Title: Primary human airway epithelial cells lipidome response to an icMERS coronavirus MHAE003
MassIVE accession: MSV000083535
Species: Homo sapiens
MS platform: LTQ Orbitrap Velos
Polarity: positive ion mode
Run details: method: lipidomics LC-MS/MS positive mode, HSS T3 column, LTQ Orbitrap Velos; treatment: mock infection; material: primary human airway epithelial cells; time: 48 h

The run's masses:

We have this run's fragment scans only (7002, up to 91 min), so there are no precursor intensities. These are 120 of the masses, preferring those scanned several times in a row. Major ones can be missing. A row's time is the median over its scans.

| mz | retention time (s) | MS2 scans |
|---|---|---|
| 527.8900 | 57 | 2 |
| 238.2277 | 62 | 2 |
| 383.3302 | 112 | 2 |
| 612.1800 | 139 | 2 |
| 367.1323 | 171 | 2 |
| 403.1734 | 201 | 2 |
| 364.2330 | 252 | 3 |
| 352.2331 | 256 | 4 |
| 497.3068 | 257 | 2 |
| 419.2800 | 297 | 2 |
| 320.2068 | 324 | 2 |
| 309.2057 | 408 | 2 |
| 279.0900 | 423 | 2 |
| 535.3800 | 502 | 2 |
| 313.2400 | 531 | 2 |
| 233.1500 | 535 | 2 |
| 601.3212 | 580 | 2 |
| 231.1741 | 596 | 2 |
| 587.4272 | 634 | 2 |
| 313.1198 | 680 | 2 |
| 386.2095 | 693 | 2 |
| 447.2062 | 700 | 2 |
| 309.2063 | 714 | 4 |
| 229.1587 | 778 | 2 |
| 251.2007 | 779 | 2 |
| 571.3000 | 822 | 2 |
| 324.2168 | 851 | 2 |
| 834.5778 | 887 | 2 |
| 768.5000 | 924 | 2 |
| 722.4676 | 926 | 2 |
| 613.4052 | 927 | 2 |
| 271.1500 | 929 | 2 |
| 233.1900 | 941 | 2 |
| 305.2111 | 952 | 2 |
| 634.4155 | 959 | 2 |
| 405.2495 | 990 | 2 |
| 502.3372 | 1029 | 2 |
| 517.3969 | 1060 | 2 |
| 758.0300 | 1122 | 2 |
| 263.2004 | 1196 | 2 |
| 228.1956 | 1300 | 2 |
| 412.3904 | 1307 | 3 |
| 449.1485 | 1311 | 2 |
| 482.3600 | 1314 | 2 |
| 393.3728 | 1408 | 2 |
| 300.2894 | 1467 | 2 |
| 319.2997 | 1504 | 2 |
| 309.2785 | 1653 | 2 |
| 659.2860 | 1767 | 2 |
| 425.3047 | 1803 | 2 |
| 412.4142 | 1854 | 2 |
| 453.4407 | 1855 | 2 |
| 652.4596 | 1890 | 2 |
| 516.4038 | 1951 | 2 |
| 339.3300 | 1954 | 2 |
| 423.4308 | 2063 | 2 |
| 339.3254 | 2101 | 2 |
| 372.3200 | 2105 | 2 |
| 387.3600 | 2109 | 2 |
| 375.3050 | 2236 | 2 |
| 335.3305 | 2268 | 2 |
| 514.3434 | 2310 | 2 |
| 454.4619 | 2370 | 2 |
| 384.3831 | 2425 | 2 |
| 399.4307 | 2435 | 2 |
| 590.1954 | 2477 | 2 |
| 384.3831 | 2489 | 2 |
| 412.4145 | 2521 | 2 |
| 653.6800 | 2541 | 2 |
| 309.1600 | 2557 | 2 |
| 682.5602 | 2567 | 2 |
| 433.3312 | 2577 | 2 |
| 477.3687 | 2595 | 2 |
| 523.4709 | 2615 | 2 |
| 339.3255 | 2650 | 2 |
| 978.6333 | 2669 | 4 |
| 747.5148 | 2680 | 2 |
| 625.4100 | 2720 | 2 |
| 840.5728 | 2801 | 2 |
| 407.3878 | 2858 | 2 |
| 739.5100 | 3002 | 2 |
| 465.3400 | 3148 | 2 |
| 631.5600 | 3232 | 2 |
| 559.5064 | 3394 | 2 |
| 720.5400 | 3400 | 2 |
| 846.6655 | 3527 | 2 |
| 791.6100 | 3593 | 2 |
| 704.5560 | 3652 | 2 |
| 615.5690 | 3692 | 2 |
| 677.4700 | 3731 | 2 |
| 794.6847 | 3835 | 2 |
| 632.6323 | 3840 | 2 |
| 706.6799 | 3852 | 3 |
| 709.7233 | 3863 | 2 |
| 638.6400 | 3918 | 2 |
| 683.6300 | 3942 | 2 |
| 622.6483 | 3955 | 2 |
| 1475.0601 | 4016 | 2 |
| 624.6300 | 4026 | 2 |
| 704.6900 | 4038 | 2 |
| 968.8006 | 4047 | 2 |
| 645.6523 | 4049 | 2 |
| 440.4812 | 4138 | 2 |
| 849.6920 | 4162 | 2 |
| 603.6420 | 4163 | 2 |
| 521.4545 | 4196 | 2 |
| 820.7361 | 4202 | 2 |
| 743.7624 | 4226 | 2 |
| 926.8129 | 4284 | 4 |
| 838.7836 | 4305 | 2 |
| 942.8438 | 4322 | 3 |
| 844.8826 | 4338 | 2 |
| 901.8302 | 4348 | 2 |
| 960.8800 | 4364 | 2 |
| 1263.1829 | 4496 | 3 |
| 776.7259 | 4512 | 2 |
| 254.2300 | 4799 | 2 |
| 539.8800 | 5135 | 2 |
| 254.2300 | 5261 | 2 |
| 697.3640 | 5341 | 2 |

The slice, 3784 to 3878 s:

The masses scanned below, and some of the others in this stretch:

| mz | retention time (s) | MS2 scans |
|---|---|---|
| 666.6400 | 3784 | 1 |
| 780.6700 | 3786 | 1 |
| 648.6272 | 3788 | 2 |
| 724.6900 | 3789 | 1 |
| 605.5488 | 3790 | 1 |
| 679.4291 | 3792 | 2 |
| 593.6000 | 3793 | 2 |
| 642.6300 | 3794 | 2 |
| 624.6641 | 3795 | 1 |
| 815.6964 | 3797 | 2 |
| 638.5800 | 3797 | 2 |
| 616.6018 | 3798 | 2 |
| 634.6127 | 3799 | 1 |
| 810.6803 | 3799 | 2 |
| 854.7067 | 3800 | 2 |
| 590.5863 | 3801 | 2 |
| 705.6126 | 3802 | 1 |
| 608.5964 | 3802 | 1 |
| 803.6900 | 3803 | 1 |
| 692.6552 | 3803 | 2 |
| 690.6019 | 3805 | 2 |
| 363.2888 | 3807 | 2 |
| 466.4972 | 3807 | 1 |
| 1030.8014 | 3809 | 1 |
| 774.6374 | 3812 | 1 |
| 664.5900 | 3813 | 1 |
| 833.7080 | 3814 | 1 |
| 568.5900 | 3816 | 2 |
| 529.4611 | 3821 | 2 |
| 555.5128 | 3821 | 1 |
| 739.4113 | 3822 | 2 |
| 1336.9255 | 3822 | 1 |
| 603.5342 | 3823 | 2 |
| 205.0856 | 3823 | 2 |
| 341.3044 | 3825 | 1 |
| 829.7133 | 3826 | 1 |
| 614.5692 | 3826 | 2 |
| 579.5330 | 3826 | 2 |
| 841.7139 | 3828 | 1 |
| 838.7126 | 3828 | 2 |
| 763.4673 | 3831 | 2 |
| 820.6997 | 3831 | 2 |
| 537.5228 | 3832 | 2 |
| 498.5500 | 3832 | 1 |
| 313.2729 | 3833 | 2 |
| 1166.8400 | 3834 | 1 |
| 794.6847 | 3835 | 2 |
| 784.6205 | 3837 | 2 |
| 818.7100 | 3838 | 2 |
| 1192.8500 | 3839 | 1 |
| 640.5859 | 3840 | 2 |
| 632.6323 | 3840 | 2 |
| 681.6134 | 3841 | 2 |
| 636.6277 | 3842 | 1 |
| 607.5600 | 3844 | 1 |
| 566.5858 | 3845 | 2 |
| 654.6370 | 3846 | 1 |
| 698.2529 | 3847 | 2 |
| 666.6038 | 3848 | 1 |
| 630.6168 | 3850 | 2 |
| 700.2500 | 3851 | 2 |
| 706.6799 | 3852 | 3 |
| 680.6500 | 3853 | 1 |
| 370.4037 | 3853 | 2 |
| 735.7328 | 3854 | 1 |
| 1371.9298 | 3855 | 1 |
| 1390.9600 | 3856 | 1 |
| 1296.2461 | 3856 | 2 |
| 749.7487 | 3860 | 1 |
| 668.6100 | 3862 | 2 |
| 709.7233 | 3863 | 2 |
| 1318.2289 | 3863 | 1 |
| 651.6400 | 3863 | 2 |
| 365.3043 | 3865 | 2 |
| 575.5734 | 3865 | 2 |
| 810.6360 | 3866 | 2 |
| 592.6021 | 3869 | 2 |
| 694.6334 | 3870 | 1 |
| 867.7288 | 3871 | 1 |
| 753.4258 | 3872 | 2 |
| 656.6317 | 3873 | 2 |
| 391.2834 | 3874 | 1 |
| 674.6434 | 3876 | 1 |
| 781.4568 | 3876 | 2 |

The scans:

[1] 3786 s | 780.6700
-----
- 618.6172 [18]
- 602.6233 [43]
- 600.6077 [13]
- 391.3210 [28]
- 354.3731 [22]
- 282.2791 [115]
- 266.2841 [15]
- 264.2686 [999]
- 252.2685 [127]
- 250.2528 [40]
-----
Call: C47H90NO7+; most likely C47H91NO8 as [M+H-H2O]+. No structure assigned.
Assigned peaks: m/z 252.2685 C17H34N+; m/z 264.2686 C18H34N+; m/z 282.2791 C18H36NO+; m/z 602.6233 C41H80NO+ loss of C6H10O6

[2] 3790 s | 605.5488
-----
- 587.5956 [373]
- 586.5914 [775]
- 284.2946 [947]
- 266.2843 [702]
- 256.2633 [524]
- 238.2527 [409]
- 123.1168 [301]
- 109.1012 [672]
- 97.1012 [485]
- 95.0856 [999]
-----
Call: Ion formula C39H73O4+; adduct and structure open. This scan alone may not settle the call.

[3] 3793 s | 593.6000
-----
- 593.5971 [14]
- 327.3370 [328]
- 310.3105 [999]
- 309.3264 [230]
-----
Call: Likely CCCCCCCCCCCCCCCCCC(=O)NCCNC(=O)CCCCCCCCCCCCCCCCC or a close isomer (C38H76N2O2, [M+H]+).
Assigned peaks: m/z 309.3264 C20H41N2+; m/z 310.3105 C20H40NO+; m/z 327.3370 C20H43N2O+; m/z 593.5971 precursor

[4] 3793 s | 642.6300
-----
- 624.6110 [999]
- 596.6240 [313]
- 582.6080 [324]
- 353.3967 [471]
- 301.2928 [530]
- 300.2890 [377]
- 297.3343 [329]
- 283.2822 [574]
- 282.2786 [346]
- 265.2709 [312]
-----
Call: Likely inorganic or metal-containing ion. This scan alone may not settle the call.

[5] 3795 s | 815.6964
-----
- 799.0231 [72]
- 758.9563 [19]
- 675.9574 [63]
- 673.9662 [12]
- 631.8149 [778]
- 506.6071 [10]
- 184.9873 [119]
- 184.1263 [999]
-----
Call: Best ion formula, uncertain: C47H96N2O6P+. This scan alone may not settle the call.

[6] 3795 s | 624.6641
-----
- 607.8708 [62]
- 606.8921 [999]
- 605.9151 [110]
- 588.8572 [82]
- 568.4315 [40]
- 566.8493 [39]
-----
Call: Best ion formula, uncertain: C41H86NO2+. This scan alone may not settle the call.

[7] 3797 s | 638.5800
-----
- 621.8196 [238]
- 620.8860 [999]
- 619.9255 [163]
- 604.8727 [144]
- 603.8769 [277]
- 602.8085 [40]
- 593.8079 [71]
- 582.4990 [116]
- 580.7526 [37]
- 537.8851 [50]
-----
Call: Ion formula C41H77NNaO2+; adduct and structure open. This ion alone may not settle the call.

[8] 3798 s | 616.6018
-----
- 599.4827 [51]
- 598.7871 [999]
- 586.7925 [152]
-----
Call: Ion formula C41H78NO2+; adduct and structure open. This scan alone may not settle the call. Much of the strong signal is not assigned to this ion.

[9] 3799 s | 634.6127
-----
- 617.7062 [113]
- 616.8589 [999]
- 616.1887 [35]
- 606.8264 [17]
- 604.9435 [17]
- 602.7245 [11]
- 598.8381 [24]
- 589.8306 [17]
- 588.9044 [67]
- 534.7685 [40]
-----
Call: Ion formula C41H80NO3+; adduct and structure open. This scan alone may not settle the call. Much of the strong signal is not assigned to this ion.

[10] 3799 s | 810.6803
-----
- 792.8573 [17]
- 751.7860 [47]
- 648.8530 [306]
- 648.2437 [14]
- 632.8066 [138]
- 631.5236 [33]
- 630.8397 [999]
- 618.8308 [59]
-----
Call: Best ion formula, uncertain: C48H92NO8+. Much of the strong signal is not assigned to this ion.

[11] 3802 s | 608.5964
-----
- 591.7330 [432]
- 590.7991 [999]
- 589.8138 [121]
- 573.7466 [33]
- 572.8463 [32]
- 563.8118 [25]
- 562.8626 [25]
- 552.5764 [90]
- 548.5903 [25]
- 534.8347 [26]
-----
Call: Best ion formula, uncertain: C39H78NO3+. This scan alone may not settle the call.

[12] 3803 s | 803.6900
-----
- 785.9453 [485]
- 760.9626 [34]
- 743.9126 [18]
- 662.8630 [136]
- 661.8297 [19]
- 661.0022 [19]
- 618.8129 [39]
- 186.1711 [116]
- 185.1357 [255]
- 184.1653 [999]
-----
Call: Best ion formula, uncertain: C46H94N2O6P+. The selected precursor is its M+2 isotope peak.

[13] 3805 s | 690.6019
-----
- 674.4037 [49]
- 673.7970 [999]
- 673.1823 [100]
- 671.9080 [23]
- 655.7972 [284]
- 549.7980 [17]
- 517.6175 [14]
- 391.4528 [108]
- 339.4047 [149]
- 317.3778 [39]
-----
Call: Ion formula C43H80NO5+; adduct and structure open. This scan alone may not settle the call. Much of the strong signal is not assigned to this ion.

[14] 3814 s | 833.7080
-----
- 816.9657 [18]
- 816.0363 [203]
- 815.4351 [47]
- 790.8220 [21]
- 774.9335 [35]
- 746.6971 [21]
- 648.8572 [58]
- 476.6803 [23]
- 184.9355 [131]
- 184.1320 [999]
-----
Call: Best ion formula, uncertain: C47H98N2O7P+. This scan alone may not settle the call.
Assigned peaks: m/z 184.1320 C10H18NO2+

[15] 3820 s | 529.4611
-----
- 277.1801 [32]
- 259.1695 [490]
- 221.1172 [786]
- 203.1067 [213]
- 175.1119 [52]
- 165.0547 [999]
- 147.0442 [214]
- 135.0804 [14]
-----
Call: Tentatively CCCCCCCCCCCCCCCCCCOC(=O)C=Cc1cc(C(C)(C)C)c(O)c(C(C)(C)C)c1 or a related isomer (C35H60O3, [M+H]+).
Assigned peaks: m/z 147.0442 C9H7O2+; m/z 165.0547 C9H9O3+; m/z 175.1119 C12H15O+; m/z 203.1067 C13H15O2+; m/z 221.1172 C13H17O3+; m/z 259.1695 C17H23O2+

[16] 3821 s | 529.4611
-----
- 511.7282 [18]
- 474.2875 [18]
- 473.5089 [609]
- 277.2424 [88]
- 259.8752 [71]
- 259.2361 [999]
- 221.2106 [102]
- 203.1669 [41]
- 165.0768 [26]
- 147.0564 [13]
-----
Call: Ion formula C35H61O3+; adduct and structure open. This scan alone may not settle the call. Much of the strong signal is not assigned to this ion.

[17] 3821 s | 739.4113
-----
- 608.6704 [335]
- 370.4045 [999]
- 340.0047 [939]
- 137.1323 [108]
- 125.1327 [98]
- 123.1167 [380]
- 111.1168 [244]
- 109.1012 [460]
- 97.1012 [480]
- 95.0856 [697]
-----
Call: By mass alone: 137.1323 C10H17+, 125.1327 C9H17+, 123.1167 C9H15+, 111.1168 C8H15+, 109.1012 C8H13+, 97.1012 C7H13+, 95.0856 C7H11+.

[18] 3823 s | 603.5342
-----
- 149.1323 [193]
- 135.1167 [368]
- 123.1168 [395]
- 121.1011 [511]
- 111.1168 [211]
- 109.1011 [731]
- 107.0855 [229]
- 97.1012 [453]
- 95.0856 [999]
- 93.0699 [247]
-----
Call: C39H71O4+; most likely C39H72O5 as [M+H-H2O]+. No structure assigned.
Assigned peaks: m/z 93.0699 C7H9+; m/z 95.0856 C7H11+; m/z 97.1012 C7H13+; m/z 107.0855 C8H11+; m/z 109.1011 C8H13+; m/z 111.1168 C8H15+; m/z 121.1011 C9H13+; m/z 123.1168 C9H15+; m/z 135.1167 C10H15+; m/z 149.1323 C11H17+

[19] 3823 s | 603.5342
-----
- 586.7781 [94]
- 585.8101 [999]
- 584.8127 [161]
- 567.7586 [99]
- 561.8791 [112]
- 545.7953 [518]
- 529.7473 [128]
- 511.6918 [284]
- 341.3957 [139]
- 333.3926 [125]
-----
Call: Ion formula C39H71O4+; adduct and structure open. This scan alone may not settle the call.

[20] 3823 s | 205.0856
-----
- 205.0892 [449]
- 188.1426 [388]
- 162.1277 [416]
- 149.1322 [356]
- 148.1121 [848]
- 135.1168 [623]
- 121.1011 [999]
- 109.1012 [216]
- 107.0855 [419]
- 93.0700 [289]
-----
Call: Best ion formula, uncertain: C12H13O3+. This spectrum alone may not be enough to confirm it.

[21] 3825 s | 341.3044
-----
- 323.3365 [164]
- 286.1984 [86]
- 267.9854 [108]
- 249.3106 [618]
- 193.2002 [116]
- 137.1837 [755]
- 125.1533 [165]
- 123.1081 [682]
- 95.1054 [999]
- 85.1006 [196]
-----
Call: Ion formula C21H41O3+; adduct and structure open. This scan alone may not settle the call.

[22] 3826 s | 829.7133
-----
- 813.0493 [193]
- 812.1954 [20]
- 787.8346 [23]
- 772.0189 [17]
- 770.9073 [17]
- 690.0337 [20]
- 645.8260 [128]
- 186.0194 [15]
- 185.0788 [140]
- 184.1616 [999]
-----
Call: Best ion formula, uncertain: C48H98N2O6P+. Much of the strong signal is not assigned to this ion.

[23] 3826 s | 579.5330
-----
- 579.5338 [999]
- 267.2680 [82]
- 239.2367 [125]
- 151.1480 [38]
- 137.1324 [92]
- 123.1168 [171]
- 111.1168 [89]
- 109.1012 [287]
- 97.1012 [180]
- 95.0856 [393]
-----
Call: Best ion formula, uncertain: C37H71O4+.
Assigned peaks: m/z 95.0856 C7H11+; m/z 97.1012 C7H13+; m/z 109.1012 C8H13+; m/z 111.1168 C8H15+; m/z 123.1168 C9H15+; m/z 137.1324 C10H17+; m/z 151.1480 C11H19+; m/z 239.2367 C16H31O+; m/z 267.2680 C18H35O+; m/z 579.5338 precursor

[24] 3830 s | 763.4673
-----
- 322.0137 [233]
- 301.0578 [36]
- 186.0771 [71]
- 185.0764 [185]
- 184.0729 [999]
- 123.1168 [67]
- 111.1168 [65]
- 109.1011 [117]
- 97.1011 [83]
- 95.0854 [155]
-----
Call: By mass alone: 123.1168 C9H15+, 111.1168 C8H15+, 109.1011 C8H13+, 97.1011 C7H13+, 95.0854 C7H11+.

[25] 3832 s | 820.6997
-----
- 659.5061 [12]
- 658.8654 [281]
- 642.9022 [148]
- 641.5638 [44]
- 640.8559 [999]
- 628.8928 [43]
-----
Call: Ion formula C50H94NO7+; adduct and structure open. This scan alone may not settle the call. Much of the strong signal is not assigned to this ion.

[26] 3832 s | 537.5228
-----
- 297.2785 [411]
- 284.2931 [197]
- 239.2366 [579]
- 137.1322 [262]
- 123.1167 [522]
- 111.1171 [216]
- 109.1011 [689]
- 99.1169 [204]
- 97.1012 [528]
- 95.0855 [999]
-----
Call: Tentative formulas, best first: C35H69O3+ 0.64. Top candidate: [M+H]+ of C35H68O3. Assuming C35H69O3+: assigned product ions: 297.2785 C19H37O2+, 239.2366 C16H31O+, 137.1322 C10H17+, 123.1167 C9H15+, 111.1171 C8H15+, 109.1011 C8H13+, 99.1169 C7H15+, 97.1012 C7H13+, 95.0855 C7H11+.

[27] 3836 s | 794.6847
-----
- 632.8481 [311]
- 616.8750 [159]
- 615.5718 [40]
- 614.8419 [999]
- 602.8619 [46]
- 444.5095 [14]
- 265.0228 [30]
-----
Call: Ion formula C48H92NO7+; adduct and structure open. This scan alone may not settle the call. Much of the strong signal is not assigned to this ion.

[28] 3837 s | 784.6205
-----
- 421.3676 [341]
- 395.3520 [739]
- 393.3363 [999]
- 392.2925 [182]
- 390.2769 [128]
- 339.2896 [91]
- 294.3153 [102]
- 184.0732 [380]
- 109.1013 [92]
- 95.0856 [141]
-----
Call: Ion formula C45H87NO7P+; adduct and structure open. Class: Glycerophospholipids.
Assigned peaks: m/z 95.0856 C7H11+; m/z 109.1013 C8H13+; m/z 184.0732 C5H15NO4P+; m/z 294.3153 C20H40N+; m/z 339.2896 C21H39O3+; m/z 393.3363 C25H45O3+; m/z 395.3520 C25H47O3+; m/z 421.3676 C27H49O3+

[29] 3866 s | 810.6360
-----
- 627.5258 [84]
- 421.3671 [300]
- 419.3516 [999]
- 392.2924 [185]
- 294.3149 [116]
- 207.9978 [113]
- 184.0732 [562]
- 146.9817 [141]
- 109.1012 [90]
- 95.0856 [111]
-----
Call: C47H89NO7P+; most likely C47H88NO7P as [M+H]+. No structure assigned.
Assigned peaks: m/z 95.0856 C7H11+; m/z 109.1012 C8H13+; m/z 184.0732 C5H15NO4P+; m/z 294.3149 C20H40N+; m/z 419.3516 C27H47O3+; m/z 421.3671 C27H49O3+

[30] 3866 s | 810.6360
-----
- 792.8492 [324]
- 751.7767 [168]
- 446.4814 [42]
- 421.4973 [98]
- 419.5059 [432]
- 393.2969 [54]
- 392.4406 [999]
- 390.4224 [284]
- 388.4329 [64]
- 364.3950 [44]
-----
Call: Ion formula C47H89NO7P+; adduct and structure open. This scan alone may not settle the call.

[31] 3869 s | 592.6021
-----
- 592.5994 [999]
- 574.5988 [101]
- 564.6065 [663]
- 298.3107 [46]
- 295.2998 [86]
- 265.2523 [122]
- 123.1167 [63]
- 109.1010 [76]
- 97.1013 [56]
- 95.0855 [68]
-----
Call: C39H78NO2+; most likely C39H77NO2 as [M+H]+. No structure assigned.
Assigned peaks: m/z 95.0855 C7H11+; m/z 97.1013 C7H13+; m/z 109.1010 C8H13+; m/z 123.1167 C9H15+; m/z 265.2523 C18H33O+; m/z 295.2998 C20H39O+; m/z 298.3107 C19H40NO+; m/z 564.6065 C38H78NO+ loss of CO; m/z 592.5994 precursor

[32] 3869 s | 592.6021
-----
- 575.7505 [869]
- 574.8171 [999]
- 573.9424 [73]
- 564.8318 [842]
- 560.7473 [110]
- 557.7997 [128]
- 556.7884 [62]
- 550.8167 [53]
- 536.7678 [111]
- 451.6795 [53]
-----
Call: Ion formula C39H78NO2+; adduct and structure open. This scan alone may not settle the call.

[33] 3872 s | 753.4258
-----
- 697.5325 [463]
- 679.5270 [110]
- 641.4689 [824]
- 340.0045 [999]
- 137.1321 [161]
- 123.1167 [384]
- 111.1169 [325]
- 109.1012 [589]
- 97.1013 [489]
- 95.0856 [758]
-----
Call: By mass alone: 137.1321 C10H17+, 123.1167 C9H15+, 111.1169 C8H15+, 109.1012 C8H13+, 97.1013 C7H13+, 95.0856 C7H11+.

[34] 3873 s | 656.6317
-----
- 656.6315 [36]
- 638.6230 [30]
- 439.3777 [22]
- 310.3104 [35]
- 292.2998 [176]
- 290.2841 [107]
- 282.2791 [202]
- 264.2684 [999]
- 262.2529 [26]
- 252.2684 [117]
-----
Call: Best ion formula, uncertain: C44H82NO2+.
Assigned peaks: m/z 252.2684 C17H34N+; m/z 264.2684 C18H34N+; m/z 282.2791 C18H36NO+; m/z 290.2841 C20H36N+; m/z 292.2998 C20H38N+; m/z 656.6315 precursor

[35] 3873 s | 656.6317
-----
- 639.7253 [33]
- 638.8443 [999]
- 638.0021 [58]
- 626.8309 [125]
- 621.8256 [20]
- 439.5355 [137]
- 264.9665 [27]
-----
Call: Best ion formula, uncertain: C44H82NO2+. This scan alone may not settle the call. Much of the strong signal is not assigned to this ion.

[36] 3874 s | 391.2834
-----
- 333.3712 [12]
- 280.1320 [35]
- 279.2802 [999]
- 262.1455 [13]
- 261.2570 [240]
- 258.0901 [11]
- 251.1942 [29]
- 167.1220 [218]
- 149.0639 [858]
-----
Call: Best ion formula, uncertain: C24H39O4+. Much of the strong signal is not assigned to this ion.

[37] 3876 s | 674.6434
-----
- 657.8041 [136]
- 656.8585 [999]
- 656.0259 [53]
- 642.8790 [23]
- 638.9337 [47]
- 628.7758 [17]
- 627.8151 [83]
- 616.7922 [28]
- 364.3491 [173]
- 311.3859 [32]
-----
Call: Best ion formula, uncertain: C44H84NO3+. This scan alone may not settle the call. Much of the strong signal is not assigned to this ion.

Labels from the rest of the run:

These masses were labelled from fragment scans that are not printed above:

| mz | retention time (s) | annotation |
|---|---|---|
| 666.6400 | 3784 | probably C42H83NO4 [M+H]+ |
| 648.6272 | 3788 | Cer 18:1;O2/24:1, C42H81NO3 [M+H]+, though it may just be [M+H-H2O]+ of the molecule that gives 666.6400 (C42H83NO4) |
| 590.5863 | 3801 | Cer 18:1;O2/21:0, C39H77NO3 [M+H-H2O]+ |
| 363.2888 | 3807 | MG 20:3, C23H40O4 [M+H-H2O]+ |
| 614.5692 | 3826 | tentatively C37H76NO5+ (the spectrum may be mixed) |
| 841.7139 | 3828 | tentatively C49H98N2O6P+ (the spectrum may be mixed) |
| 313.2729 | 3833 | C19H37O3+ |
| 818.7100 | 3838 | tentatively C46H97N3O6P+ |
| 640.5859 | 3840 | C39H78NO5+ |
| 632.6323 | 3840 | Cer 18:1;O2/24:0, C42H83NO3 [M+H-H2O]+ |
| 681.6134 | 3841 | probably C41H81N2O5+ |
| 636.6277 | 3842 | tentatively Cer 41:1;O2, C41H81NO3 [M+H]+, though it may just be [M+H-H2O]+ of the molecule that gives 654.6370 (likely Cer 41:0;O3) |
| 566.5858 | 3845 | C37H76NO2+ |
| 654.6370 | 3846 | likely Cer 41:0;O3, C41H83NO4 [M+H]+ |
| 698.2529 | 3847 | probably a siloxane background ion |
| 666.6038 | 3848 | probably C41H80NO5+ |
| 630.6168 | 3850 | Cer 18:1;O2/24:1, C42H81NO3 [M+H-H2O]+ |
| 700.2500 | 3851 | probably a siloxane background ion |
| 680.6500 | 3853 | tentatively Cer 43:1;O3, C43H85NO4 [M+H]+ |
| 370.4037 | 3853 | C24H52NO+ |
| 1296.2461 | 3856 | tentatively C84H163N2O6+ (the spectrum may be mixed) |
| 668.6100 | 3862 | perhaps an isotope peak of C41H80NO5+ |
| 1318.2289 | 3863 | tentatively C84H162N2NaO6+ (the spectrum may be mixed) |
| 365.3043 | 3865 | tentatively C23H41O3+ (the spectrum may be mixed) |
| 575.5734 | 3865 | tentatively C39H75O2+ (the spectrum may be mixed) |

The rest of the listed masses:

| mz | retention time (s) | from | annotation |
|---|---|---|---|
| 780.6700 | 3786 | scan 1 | probably C47H91NO8 [M+H-H2O]+ |
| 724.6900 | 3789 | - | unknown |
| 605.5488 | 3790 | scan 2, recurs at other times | probably C39H73O4+ (perhaps background, or a peak's tail) |
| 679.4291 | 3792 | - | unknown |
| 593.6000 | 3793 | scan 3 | likely CCCCCCCCCCCCCCCCCC(=O)NCCNC(=O)CCCCCCCCCCCCCCCCC or an isomer, C38H76N2O2 [M+H]+, usually a lab contaminant |
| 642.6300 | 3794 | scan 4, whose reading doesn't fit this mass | unknown |
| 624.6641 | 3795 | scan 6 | tentatively C41H86NO2+ |
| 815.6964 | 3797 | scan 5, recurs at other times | tentatively C47H96N2O6P+ (perhaps background, or a peak's tail) |
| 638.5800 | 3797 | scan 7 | probably C41H77NNaO2+ |
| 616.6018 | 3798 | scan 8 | probably C41H78NO2+ (the spectrum may be mixed) |
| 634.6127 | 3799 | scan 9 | probably C41H80NO3+ (the spectrum may be mixed) |
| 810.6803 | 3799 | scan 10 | tentatively C48H92NO8+ (the spectrum may be mixed) |
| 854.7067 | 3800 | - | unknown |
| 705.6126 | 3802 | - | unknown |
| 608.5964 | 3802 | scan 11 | tentatively C39H78NO3+ |
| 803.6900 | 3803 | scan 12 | perhaps an isotope peak of C46H94N2O6P+ |
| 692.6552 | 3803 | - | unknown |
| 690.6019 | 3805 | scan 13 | probably C43H80NO5+ (the spectrum may be mixed) |
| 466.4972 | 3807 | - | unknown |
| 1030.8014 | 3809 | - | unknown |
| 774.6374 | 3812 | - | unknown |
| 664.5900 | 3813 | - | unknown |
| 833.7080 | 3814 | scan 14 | tentatively C47H98N2O7P+ |
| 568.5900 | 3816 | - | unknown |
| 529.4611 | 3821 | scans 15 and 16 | tentatively CCCCCCCCCCCCCCCCCCOC(=O)C=Cc1cc(C(C)(C)C)c(O)c(C(C)(C)C)c1 or an isomer, C35H60O3 [M+H]+, usually a lab contaminant |
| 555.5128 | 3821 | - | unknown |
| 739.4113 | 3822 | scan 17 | unknown |
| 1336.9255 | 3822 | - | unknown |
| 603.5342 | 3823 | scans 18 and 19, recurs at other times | probably C39H72O5 [M+H-H2O]+ (perhaps background, or a peak's tail) |
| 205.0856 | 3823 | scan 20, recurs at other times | tentatively C12H13O3+ (perhaps background, or a peak's tail) |
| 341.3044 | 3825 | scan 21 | probably C21H41O3+ |
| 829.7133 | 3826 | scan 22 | tentatively C48H98N2O6P+ (the spectrum may be mixed) |
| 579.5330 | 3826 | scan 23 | tentatively C37H71O4+ |
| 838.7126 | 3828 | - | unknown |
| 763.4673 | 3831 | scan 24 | unknown |
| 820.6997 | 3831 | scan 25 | probably C50H94NO7+ (the spectrum may be mixed) |
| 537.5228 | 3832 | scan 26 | unknown |
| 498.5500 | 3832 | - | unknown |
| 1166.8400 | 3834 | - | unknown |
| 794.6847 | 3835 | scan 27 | probably C48H92NO7+ (the spectrum may be mixed) |
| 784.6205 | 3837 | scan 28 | C45H87NO7P+ |
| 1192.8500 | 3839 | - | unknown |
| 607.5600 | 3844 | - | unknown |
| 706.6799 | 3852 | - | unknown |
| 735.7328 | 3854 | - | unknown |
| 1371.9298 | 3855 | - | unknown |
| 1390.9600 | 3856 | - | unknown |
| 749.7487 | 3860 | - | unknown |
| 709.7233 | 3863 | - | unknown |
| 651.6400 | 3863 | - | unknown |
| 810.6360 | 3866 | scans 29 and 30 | probably C47H88NO7P [M+H]+ |
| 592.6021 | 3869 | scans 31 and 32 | probably C39H77NO2 [M+H]+ |
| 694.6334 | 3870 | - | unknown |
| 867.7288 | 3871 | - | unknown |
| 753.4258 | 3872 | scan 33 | unknown |
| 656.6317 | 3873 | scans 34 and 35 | tentatively C44H82NO2+ |
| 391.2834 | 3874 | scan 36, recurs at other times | tentatively C24H39O4+ (the spectrum may be mixed) (perhaps background, or a peak's tail) |
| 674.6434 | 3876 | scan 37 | tentatively C44H84NO3+ (the spectrum may be mixed) |
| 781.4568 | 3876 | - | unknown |